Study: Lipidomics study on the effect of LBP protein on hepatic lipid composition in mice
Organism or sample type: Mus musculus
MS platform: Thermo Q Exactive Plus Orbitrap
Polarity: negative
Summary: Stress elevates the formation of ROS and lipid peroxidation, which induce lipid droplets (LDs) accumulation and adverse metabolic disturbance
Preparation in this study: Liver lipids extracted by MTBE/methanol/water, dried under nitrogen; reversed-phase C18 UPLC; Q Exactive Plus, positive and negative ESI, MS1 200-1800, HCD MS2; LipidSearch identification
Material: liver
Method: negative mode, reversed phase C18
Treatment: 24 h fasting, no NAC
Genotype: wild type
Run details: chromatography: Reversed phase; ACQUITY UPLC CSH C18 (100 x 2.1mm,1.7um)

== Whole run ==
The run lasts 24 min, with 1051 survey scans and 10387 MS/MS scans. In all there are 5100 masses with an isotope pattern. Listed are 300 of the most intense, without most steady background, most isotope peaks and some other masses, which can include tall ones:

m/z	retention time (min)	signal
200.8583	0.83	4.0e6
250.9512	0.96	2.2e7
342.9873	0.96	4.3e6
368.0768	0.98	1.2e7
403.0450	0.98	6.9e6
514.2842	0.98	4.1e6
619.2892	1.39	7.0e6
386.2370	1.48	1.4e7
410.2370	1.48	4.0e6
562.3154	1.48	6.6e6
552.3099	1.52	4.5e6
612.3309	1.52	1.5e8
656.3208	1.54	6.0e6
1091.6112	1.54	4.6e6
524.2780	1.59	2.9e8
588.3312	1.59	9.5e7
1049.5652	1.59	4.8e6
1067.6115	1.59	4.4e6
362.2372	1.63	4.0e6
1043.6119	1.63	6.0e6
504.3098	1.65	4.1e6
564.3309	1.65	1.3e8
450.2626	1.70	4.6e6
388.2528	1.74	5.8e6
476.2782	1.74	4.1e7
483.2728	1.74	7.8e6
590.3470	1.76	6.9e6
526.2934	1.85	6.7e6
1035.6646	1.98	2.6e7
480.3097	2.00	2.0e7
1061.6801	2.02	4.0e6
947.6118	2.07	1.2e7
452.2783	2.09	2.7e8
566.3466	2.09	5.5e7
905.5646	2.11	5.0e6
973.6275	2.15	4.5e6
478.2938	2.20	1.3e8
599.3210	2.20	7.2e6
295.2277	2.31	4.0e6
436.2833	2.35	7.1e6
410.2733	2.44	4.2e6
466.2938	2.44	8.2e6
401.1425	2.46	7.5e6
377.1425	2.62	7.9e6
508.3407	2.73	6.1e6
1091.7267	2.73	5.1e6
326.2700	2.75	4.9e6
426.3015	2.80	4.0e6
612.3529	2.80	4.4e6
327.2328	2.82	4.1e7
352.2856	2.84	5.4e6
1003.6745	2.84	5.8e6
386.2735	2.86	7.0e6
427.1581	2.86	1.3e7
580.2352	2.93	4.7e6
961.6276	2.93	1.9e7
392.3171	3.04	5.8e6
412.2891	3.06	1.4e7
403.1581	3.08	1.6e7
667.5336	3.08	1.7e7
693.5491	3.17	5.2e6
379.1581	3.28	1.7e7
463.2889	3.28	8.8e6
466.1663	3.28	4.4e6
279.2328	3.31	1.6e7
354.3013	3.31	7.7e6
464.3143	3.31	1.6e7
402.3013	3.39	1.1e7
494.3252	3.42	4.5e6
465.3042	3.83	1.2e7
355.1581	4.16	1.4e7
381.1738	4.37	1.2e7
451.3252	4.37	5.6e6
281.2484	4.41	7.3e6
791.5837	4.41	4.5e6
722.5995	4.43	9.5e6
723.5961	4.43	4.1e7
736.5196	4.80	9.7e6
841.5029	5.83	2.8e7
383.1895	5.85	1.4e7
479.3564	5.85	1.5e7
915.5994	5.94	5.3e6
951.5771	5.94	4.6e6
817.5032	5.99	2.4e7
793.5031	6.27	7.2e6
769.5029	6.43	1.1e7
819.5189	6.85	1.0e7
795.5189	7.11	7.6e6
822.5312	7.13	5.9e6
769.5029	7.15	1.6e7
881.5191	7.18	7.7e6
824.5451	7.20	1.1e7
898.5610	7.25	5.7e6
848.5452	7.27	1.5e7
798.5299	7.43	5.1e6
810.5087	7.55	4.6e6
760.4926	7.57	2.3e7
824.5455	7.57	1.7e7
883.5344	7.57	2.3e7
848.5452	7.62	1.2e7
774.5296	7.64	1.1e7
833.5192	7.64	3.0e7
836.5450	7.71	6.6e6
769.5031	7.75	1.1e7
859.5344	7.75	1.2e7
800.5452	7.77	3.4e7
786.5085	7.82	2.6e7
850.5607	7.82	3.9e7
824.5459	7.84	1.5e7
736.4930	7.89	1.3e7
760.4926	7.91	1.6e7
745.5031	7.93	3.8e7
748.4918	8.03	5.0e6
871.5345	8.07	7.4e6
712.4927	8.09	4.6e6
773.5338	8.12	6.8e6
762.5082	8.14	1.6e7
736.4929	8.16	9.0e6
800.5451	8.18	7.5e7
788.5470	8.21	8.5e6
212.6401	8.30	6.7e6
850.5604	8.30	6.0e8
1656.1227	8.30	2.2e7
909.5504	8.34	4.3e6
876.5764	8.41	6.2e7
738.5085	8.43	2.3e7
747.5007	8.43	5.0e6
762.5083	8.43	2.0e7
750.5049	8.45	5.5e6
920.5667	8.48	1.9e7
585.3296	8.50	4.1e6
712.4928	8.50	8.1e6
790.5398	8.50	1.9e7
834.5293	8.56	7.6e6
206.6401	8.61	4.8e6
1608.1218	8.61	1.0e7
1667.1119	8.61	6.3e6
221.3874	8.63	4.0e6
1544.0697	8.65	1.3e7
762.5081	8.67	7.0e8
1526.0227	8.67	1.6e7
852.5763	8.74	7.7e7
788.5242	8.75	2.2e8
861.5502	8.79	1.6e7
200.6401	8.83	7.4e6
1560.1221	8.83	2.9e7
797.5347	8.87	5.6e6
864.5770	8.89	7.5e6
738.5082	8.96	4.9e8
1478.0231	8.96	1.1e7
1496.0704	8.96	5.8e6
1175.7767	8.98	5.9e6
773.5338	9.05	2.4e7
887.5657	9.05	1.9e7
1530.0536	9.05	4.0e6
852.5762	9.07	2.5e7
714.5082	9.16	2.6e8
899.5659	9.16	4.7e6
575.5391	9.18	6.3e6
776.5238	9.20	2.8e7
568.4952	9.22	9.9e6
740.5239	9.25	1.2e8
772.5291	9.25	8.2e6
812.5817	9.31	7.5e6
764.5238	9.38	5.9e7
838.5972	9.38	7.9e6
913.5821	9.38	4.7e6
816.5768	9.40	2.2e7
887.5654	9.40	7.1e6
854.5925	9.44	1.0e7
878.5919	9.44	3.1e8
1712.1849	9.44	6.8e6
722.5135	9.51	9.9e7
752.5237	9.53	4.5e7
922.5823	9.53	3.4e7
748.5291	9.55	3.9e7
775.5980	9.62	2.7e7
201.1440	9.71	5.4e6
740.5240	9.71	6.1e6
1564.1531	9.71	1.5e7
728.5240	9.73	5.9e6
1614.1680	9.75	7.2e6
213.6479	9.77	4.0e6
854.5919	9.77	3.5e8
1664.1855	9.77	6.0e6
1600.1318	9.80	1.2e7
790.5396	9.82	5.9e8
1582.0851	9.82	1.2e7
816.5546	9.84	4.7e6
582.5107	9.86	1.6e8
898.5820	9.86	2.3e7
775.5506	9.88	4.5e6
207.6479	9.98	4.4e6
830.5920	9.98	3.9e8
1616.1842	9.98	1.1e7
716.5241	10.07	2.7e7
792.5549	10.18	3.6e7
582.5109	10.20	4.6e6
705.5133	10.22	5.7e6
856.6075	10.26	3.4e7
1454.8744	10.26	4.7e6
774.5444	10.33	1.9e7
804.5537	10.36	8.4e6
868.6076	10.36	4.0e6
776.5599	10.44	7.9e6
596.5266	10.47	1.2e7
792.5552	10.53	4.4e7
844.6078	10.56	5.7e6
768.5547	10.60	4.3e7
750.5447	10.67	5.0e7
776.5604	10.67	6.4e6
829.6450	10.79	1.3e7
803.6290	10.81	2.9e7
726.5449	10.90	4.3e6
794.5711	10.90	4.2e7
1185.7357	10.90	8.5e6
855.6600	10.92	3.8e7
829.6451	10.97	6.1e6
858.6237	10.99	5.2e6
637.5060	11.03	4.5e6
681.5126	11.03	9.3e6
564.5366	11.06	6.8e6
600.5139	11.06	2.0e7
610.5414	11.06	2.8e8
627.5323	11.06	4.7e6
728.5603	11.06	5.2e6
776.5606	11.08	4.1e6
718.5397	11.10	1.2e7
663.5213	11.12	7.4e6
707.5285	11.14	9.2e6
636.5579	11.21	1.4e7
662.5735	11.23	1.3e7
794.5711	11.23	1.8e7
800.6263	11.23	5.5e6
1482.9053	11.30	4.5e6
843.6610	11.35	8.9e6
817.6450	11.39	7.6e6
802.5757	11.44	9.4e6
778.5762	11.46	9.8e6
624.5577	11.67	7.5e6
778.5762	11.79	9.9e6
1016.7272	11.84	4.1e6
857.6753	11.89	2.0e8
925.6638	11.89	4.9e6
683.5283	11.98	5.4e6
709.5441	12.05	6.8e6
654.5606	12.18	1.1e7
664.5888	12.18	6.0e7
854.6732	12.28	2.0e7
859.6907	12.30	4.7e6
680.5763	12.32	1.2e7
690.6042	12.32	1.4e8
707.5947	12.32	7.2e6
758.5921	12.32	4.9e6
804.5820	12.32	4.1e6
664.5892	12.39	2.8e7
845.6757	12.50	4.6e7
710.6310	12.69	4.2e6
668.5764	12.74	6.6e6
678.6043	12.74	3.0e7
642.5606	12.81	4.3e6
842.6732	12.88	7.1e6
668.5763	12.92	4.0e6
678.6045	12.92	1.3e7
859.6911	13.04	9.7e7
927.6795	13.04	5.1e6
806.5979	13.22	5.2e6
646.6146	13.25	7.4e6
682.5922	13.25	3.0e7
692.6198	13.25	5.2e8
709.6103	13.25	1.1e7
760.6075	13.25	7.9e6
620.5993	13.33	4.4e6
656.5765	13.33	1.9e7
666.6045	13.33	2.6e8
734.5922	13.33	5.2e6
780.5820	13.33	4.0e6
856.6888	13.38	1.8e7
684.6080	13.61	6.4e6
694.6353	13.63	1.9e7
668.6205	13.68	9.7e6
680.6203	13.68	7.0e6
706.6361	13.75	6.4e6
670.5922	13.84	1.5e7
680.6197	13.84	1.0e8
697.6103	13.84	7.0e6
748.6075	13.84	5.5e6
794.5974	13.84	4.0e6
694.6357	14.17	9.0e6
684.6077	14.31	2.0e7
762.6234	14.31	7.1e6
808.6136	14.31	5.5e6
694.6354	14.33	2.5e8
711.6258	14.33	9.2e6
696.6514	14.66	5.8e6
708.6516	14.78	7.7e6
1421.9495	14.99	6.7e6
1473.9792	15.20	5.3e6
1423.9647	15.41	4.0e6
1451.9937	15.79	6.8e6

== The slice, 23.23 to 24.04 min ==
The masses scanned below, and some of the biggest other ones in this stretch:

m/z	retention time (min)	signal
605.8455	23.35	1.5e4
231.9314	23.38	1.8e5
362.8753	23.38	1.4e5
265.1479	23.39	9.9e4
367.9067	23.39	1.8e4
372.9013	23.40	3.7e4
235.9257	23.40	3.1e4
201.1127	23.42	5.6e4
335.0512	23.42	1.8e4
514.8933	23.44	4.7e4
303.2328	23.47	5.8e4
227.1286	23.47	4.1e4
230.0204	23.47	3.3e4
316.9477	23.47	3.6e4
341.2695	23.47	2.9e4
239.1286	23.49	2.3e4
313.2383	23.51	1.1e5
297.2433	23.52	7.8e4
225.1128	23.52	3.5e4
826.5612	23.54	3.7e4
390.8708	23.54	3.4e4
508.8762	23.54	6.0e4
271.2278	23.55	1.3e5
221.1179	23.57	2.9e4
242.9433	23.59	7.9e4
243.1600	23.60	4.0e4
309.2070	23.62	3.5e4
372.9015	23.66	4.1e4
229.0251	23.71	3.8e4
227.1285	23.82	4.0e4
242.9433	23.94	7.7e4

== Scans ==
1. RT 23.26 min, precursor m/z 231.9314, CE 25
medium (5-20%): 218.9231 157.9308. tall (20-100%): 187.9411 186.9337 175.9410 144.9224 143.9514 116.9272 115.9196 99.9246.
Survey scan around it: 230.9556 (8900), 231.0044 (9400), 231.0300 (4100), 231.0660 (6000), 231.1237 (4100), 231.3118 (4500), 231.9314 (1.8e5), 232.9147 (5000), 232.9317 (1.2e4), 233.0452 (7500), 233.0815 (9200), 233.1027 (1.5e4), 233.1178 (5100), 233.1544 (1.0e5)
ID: Likely inorganic or metal-containing ion.

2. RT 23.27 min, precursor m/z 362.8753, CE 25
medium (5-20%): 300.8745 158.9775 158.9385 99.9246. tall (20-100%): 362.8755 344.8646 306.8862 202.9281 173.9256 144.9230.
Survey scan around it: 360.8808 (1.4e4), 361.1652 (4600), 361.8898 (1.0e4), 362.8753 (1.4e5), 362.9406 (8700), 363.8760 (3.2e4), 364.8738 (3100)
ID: Likely inorganic or metal-containing ion.

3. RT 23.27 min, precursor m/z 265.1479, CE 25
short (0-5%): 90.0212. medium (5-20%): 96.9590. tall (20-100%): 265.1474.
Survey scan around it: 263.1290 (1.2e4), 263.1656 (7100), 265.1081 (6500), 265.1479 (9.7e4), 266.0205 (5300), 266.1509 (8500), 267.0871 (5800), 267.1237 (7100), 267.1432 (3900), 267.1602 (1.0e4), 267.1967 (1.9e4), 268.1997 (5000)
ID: Likely inorganic or metal-containing ion. A better scan would help confirm this.

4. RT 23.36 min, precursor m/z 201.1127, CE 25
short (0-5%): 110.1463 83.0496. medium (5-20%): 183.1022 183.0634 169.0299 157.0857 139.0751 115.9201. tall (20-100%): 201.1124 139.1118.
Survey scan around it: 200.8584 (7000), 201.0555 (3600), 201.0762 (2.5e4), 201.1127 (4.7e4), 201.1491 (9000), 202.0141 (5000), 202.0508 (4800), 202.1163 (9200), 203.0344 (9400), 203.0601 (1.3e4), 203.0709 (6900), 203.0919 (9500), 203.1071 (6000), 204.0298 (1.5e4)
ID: The ion is C10H17O4-. A better scan would help confirm this.
Peaks:
201.1124 = C10H17O4- (precursor)
183.1022 = C10H15O3- (loss of H2O)
139.1118 = C9H15O- (loss of CH2O3)
83.0496 = C5H7O-

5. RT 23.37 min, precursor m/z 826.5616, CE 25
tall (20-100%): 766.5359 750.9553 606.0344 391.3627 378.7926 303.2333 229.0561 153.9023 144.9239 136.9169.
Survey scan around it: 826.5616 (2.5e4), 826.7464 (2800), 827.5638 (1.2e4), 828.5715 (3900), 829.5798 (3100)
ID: Tentative composition C45H81NO10P-. Some main peaks are unassigned, so the spectrum may be mixed.

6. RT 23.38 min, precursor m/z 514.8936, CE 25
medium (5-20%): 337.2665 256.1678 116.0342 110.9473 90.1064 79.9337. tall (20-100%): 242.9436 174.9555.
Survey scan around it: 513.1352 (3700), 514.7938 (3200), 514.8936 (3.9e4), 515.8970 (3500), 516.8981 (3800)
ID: Likely inorganic or metal-containing ion.

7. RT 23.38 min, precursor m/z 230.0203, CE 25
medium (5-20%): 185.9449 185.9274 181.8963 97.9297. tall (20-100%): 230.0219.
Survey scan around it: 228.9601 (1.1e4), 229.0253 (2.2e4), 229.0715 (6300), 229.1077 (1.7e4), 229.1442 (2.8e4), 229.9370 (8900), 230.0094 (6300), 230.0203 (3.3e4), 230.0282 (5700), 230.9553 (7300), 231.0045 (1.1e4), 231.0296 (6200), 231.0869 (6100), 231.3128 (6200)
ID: Likely inorganic or metal-containing ion. The spectrum may be mixed.

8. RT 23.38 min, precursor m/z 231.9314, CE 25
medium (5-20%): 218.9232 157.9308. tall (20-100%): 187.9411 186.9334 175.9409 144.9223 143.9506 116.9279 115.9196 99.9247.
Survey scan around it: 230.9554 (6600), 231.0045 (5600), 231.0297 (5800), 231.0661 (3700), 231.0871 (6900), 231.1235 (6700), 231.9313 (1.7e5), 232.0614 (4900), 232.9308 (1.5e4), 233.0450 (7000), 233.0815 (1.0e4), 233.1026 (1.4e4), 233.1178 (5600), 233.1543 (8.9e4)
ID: Likely inorganic or metal-containing ion.

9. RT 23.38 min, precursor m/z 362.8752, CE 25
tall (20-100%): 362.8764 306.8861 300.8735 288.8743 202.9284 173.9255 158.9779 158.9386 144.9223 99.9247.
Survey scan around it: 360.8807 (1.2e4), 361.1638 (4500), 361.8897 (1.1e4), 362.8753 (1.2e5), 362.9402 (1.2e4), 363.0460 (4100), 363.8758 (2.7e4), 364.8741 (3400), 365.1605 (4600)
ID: Likely inorganic or metal-containing ion.

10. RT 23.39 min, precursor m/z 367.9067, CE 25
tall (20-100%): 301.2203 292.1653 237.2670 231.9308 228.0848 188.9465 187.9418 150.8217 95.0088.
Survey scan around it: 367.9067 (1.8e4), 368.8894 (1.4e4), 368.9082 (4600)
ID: Likely inorganic or metal-containing ion. A better scan would help confirm this.

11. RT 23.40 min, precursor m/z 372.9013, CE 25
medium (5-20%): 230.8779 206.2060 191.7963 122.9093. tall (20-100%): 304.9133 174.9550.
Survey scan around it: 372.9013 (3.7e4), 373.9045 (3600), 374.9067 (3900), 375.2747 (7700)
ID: Likely inorganic or metal-containing ion. A better scan would help confirm this.

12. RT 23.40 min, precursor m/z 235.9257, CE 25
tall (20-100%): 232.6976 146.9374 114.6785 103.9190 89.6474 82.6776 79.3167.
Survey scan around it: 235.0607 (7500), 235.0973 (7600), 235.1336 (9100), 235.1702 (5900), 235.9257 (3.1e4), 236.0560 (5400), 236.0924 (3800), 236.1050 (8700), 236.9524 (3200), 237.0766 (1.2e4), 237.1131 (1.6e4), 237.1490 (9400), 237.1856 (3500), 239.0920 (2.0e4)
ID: Likely inorganic or metal-containing ion. A better scan would help confirm this.

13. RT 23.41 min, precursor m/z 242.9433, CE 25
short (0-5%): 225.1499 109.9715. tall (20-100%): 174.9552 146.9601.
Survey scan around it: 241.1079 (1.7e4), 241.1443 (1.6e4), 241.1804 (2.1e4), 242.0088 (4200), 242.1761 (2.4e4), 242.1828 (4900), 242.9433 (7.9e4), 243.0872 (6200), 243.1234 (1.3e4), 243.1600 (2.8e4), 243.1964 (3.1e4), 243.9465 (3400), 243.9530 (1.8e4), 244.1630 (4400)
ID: Likely inorganic or metal-containing ion. A better scan would help confirm this.

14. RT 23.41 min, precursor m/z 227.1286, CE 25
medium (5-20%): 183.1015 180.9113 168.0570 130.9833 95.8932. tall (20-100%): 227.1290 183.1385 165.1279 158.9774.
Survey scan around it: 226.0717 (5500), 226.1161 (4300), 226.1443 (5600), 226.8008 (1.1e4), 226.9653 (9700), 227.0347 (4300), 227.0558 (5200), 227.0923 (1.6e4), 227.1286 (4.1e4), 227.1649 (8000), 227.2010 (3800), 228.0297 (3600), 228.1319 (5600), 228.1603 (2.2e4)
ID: Tentatively the lipid FA 12:2;O2 (C12H20O4, [M-H]-). The spectrum may be mixed.
Peaks:
227.1290 = C12H19O4- (precursor)
183.1385 = C11H19O2- (loss of CO2)
183.1015 = C10H15O3- (loss of C2H4O)
165.1279 = C11H17O- (loss of CH2O3)

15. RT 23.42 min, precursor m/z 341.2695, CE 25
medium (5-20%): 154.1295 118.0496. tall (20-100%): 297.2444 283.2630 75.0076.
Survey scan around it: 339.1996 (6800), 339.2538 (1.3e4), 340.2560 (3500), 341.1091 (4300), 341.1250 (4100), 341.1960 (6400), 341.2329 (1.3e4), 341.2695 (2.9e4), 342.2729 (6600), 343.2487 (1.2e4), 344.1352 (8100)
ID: The ion is C20H37O4-. A better scan would help confirm this.

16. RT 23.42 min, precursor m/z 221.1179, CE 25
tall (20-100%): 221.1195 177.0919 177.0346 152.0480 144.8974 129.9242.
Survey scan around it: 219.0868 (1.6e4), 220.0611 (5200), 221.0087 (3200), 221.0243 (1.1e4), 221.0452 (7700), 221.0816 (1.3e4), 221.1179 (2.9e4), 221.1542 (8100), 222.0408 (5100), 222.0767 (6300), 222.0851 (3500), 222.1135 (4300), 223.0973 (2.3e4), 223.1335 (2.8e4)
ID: Tentative composition C13H17O3-. The spectrum may be mixed.
Peaks:
221.1195 = C13H17O3- (precursor)
177.0919 = C11H13O2- (loss of C2H4O)
152.0480 = C8H8O3-•

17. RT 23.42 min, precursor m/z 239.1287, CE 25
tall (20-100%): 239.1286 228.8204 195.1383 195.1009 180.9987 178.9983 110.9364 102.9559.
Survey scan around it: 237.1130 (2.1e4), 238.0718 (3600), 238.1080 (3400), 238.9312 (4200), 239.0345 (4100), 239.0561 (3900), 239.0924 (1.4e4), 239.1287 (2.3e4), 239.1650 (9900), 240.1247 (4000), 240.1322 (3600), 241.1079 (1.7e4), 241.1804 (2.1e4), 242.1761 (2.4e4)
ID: Tentative composition C13H19O4-. A better scan would help confirm this. The spectrum may be mixed.

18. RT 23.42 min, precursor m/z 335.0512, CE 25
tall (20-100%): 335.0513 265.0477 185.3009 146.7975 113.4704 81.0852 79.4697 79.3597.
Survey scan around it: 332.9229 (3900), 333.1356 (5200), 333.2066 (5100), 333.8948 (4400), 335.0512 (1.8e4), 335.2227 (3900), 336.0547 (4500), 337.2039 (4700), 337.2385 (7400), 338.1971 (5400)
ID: The ion is C15H9F6O2-. A better scan would help confirm this.

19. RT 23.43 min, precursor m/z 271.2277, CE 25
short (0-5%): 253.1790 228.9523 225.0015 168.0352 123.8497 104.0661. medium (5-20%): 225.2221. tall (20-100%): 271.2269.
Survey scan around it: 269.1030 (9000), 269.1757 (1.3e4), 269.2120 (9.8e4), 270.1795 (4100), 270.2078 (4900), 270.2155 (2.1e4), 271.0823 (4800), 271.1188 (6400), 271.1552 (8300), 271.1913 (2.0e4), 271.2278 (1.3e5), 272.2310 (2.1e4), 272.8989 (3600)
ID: Tentative composition C16H31O3-.

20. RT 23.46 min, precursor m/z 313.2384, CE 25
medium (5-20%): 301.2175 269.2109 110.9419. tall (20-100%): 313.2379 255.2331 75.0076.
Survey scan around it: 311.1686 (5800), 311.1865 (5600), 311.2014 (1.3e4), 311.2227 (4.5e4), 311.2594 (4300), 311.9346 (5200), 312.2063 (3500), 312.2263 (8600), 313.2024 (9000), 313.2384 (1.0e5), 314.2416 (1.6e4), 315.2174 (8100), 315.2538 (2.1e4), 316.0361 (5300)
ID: Ion C18H33O4-, likely [M-H]- of C18H34O4; structure open.

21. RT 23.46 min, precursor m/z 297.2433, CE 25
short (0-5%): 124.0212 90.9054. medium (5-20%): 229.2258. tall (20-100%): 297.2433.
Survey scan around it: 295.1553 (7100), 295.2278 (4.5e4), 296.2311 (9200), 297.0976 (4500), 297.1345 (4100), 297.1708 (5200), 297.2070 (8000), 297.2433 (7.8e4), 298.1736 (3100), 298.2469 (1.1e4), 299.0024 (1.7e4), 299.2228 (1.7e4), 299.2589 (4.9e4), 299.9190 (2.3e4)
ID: Tentative composition C18H33O3-. A better scan would help confirm this.

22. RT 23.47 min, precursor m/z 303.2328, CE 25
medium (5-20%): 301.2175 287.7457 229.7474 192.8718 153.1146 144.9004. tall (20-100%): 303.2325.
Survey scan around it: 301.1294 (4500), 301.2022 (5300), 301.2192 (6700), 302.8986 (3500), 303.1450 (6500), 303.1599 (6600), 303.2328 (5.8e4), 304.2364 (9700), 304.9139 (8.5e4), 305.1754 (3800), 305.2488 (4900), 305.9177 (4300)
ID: The ion is C20H31O2-. A better scan would help confirm this.

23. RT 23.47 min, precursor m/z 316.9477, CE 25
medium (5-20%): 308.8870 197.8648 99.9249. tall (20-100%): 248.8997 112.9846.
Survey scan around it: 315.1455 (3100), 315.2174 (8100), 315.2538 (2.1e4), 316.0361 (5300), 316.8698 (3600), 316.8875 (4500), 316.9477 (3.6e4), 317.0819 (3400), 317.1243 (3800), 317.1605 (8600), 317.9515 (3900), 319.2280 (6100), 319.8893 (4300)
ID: Likely inorganic or metal-containing ion.

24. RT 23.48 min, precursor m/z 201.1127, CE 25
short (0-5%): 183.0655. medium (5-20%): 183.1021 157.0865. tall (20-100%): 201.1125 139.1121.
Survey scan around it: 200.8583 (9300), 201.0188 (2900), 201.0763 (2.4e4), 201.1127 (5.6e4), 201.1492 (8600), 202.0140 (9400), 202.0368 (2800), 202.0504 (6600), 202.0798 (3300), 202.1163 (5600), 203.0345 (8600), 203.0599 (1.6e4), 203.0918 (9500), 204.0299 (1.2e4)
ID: Tentative composition C10H17O4-.
Peaks:
201.1125 = C10H17O4- (precursor)
183.1021 = C10H15O3- (loss of H2O)
157.0865 = C8H13O3- (loss of C2H4O)
139.1121 = C9H15O- (loss of CH2O3)

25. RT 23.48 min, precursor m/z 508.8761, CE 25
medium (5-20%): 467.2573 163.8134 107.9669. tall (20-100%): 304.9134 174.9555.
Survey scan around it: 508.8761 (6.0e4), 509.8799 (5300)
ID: Likely inorganic or metal-containing ion.

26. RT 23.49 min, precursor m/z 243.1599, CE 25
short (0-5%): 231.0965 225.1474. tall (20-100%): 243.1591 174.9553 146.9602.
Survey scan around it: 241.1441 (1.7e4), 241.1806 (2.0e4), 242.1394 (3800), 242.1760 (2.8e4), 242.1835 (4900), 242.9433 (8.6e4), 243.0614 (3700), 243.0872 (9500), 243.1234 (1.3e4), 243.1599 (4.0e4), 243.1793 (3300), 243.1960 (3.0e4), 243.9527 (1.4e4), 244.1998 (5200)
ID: Tentative composition C13H23O4-. Some main peaks are unassigned, so the spectrum may be mixed. The spectrum may be mixed.

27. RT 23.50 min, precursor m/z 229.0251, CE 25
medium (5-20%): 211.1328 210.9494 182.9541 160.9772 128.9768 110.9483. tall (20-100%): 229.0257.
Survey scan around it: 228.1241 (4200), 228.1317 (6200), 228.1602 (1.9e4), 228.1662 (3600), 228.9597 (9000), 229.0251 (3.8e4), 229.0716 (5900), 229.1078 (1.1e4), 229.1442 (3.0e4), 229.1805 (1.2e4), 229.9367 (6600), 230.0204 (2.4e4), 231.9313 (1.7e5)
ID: Likely inorganic or metal-containing ion. A better scan would help confirm this. The spectrum may be mixed.

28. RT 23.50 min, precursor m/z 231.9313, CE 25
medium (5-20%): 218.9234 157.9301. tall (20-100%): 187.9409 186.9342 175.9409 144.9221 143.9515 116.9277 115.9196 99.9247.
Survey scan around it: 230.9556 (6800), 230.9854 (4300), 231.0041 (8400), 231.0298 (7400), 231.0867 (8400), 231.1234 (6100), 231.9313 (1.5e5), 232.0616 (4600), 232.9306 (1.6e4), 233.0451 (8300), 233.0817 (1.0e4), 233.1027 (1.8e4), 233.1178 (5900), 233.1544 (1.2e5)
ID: Likely inorganic or metal-containing ion.

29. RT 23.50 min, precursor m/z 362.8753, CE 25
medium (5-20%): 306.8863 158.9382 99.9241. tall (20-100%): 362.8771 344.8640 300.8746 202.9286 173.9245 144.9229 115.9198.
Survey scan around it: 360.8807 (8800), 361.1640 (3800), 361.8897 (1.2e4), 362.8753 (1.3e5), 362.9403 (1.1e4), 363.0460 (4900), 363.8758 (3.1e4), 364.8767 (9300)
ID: Likely inorganic or metal-containing ion.

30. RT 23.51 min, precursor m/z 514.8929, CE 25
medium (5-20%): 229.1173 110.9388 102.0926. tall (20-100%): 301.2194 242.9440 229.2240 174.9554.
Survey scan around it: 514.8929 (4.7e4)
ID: Likely inorganic or metal-containing ion. A better scan would help confirm this.

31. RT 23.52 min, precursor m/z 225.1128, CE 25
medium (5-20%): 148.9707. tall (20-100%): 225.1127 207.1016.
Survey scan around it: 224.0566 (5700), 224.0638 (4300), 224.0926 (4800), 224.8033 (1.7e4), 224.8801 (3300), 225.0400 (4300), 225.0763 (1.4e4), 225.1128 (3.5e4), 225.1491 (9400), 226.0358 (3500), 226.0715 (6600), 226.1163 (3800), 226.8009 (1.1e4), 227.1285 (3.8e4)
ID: Ion C12H17O4-, likely [M-H]- of C12H18O4; structure open. A better scan would help confirm this. The spectrum may be mixed.
Peaks:
225.1127 = C12H17O4- (precursor)
207.1016 = C12H15O3- (loss of H2O)

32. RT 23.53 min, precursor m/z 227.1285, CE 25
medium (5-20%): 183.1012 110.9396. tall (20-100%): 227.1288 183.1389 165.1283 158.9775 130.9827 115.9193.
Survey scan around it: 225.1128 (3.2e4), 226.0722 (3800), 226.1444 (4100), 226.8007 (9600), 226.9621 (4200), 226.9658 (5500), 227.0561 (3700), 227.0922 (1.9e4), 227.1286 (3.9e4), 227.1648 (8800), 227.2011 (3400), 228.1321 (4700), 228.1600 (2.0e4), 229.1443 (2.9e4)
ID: Tentatively the lipid FA 12:2;O2 (C12H20O4, [M-H]-). The spectrum may be mixed.

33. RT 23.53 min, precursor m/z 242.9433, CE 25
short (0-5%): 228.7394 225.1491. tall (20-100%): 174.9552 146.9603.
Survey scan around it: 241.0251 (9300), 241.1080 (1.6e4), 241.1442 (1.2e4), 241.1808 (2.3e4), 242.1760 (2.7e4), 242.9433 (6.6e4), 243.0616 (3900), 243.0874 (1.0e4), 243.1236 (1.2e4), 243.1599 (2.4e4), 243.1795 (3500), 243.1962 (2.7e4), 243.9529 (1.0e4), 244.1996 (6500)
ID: Likely inorganic or metal-containing ion. A better scan would help confirm this. The spectrum may be mixed.

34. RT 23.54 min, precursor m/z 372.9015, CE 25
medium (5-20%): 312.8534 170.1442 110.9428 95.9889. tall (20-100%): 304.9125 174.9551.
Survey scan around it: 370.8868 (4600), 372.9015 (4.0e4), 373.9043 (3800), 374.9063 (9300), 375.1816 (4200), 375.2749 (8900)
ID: Likely inorganic or metal-containing ion. A better scan would help confirm this.

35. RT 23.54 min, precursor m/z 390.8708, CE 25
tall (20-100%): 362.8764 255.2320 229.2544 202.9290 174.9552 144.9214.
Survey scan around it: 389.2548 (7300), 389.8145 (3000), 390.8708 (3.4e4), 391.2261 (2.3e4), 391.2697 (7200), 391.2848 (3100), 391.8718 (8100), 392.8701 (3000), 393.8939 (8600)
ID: Likely inorganic or metal-containing ion.

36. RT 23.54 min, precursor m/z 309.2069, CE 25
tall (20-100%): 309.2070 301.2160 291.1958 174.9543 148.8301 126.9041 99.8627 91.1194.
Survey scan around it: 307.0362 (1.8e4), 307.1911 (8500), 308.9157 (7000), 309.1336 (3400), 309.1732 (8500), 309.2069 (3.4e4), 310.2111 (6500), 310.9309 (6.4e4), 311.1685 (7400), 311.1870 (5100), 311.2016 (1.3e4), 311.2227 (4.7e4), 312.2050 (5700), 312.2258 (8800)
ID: Tentative composition C18H29O4-.

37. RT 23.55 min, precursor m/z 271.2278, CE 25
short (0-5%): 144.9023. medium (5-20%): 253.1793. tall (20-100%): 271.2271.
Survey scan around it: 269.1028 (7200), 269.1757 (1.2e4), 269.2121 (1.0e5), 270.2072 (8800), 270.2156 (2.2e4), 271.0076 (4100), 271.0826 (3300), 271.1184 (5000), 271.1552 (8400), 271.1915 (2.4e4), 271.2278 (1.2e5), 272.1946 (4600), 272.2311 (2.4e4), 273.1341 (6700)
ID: Tentative composition C16H31O3-. A better scan would help confirm this.

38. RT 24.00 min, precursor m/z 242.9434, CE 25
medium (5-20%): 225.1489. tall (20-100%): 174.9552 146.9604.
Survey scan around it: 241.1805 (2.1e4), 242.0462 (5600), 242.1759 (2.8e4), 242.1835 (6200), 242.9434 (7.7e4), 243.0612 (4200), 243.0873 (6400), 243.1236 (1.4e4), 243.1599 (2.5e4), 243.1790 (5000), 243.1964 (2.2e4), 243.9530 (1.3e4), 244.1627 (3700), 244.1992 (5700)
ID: Likely inorganic or metal-containing ion. A better scan would help confirm this.

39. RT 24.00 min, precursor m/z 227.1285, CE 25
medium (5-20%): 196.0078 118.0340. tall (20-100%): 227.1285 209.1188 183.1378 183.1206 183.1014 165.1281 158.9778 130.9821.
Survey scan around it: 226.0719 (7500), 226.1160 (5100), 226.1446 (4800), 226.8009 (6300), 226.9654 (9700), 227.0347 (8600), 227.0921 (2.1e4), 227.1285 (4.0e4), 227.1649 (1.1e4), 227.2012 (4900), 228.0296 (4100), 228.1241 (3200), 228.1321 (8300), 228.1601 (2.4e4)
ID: Precursor loses CO2 to 183.1378. The spectrum may be mixed.

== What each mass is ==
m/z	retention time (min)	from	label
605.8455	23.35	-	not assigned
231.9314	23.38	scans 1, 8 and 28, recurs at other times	probably an inorganic or metal-containing ion (perhaps background, or a peak's tail)
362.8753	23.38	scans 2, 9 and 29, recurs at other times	probably an inorganic or metal-containing ion (perhaps background, or a peak's tail)
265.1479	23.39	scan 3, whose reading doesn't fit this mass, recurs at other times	not assigned (perhaps background, or a peak's tail)
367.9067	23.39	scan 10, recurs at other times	probably an inorganic or metal-containing ion (perhaps background, or a peak's tail)
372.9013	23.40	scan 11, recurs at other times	probably an inorganic or metal-containing ion (perhaps background, or a peak's tail)
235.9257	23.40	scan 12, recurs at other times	probably an inorganic or metal-containing ion (perhaps background, or a peak's tail)
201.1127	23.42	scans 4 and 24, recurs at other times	probably C10H17O4- (perhaps background, or a peak's tail)
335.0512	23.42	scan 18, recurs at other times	probably C15H9F6O2- (perhaps background, or a peak's tail)
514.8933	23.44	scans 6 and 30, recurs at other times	probably an inorganic or metal-containing ion (perhaps background, or a peak's tail)
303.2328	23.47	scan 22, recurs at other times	probably C20H31O2- (perhaps background, or a peak's tail)
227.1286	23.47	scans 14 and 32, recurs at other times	tentatively FA 12:2;O2, C12H20O4 [M-H]- (the spectrum may be mixed) (perhaps background, or a peak's tail)
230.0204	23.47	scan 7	probably an inorganic or metal-containing ion
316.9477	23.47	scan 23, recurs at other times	probably an inorganic or metal-containing ion (perhaps background, or a peak's tail)
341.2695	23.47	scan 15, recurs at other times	probably C20H37O4- (perhaps background, or a peak's tail)
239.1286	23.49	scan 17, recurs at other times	tentatively C13H19O4- (the spectrum may be mixed) (perhaps background, or a peak's tail)
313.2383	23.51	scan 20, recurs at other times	probably C18H34O4 [M-H]- (perhaps background, or a peak's tail)
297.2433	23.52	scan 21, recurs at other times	tentatively C18H33O3- (perhaps background, or a peak's tail)
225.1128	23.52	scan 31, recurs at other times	probably C12H18O4 [M-H]- (the spectrum may be mixed) (perhaps background, or a peak's tail)
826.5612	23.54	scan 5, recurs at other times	tentatively C45H81NO10P- (the spectrum may be mixed) (perhaps background, or a peak's tail)
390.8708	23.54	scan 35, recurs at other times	probably an inorganic or metal-containing ion (perhaps background, or a peak's tail)
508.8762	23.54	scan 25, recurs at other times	probably an inorganic or metal-containing ion (perhaps background, or a peak's tail)
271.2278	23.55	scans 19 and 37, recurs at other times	tentatively C16H31O3- (perhaps background, or a peak's tail)
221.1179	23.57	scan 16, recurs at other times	tentatively C13H17O3- (the spectrum may be mixed) (perhaps background, or a peak's tail)
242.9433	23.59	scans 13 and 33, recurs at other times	probably an inorganic or metal-containing ion (perhaps background, or a peak's tail)
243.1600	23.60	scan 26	tentatively C13H23O4- (the spectrum may be mixed)
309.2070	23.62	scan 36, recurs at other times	tentatively C18H29O4- (perhaps background, or a peak's tail)
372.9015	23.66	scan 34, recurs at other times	probably an inorganic or metal-containing ion (perhaps background, or a peak's tail)
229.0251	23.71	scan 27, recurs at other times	probably an inorganic or metal-containing ion (perhaps background, or a peak's tail)
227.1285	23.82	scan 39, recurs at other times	not assigned (perhaps background, or a peak's tail)
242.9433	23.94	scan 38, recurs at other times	probably an inorganic or metal-containing ion (perhaps background, or a peak's tail)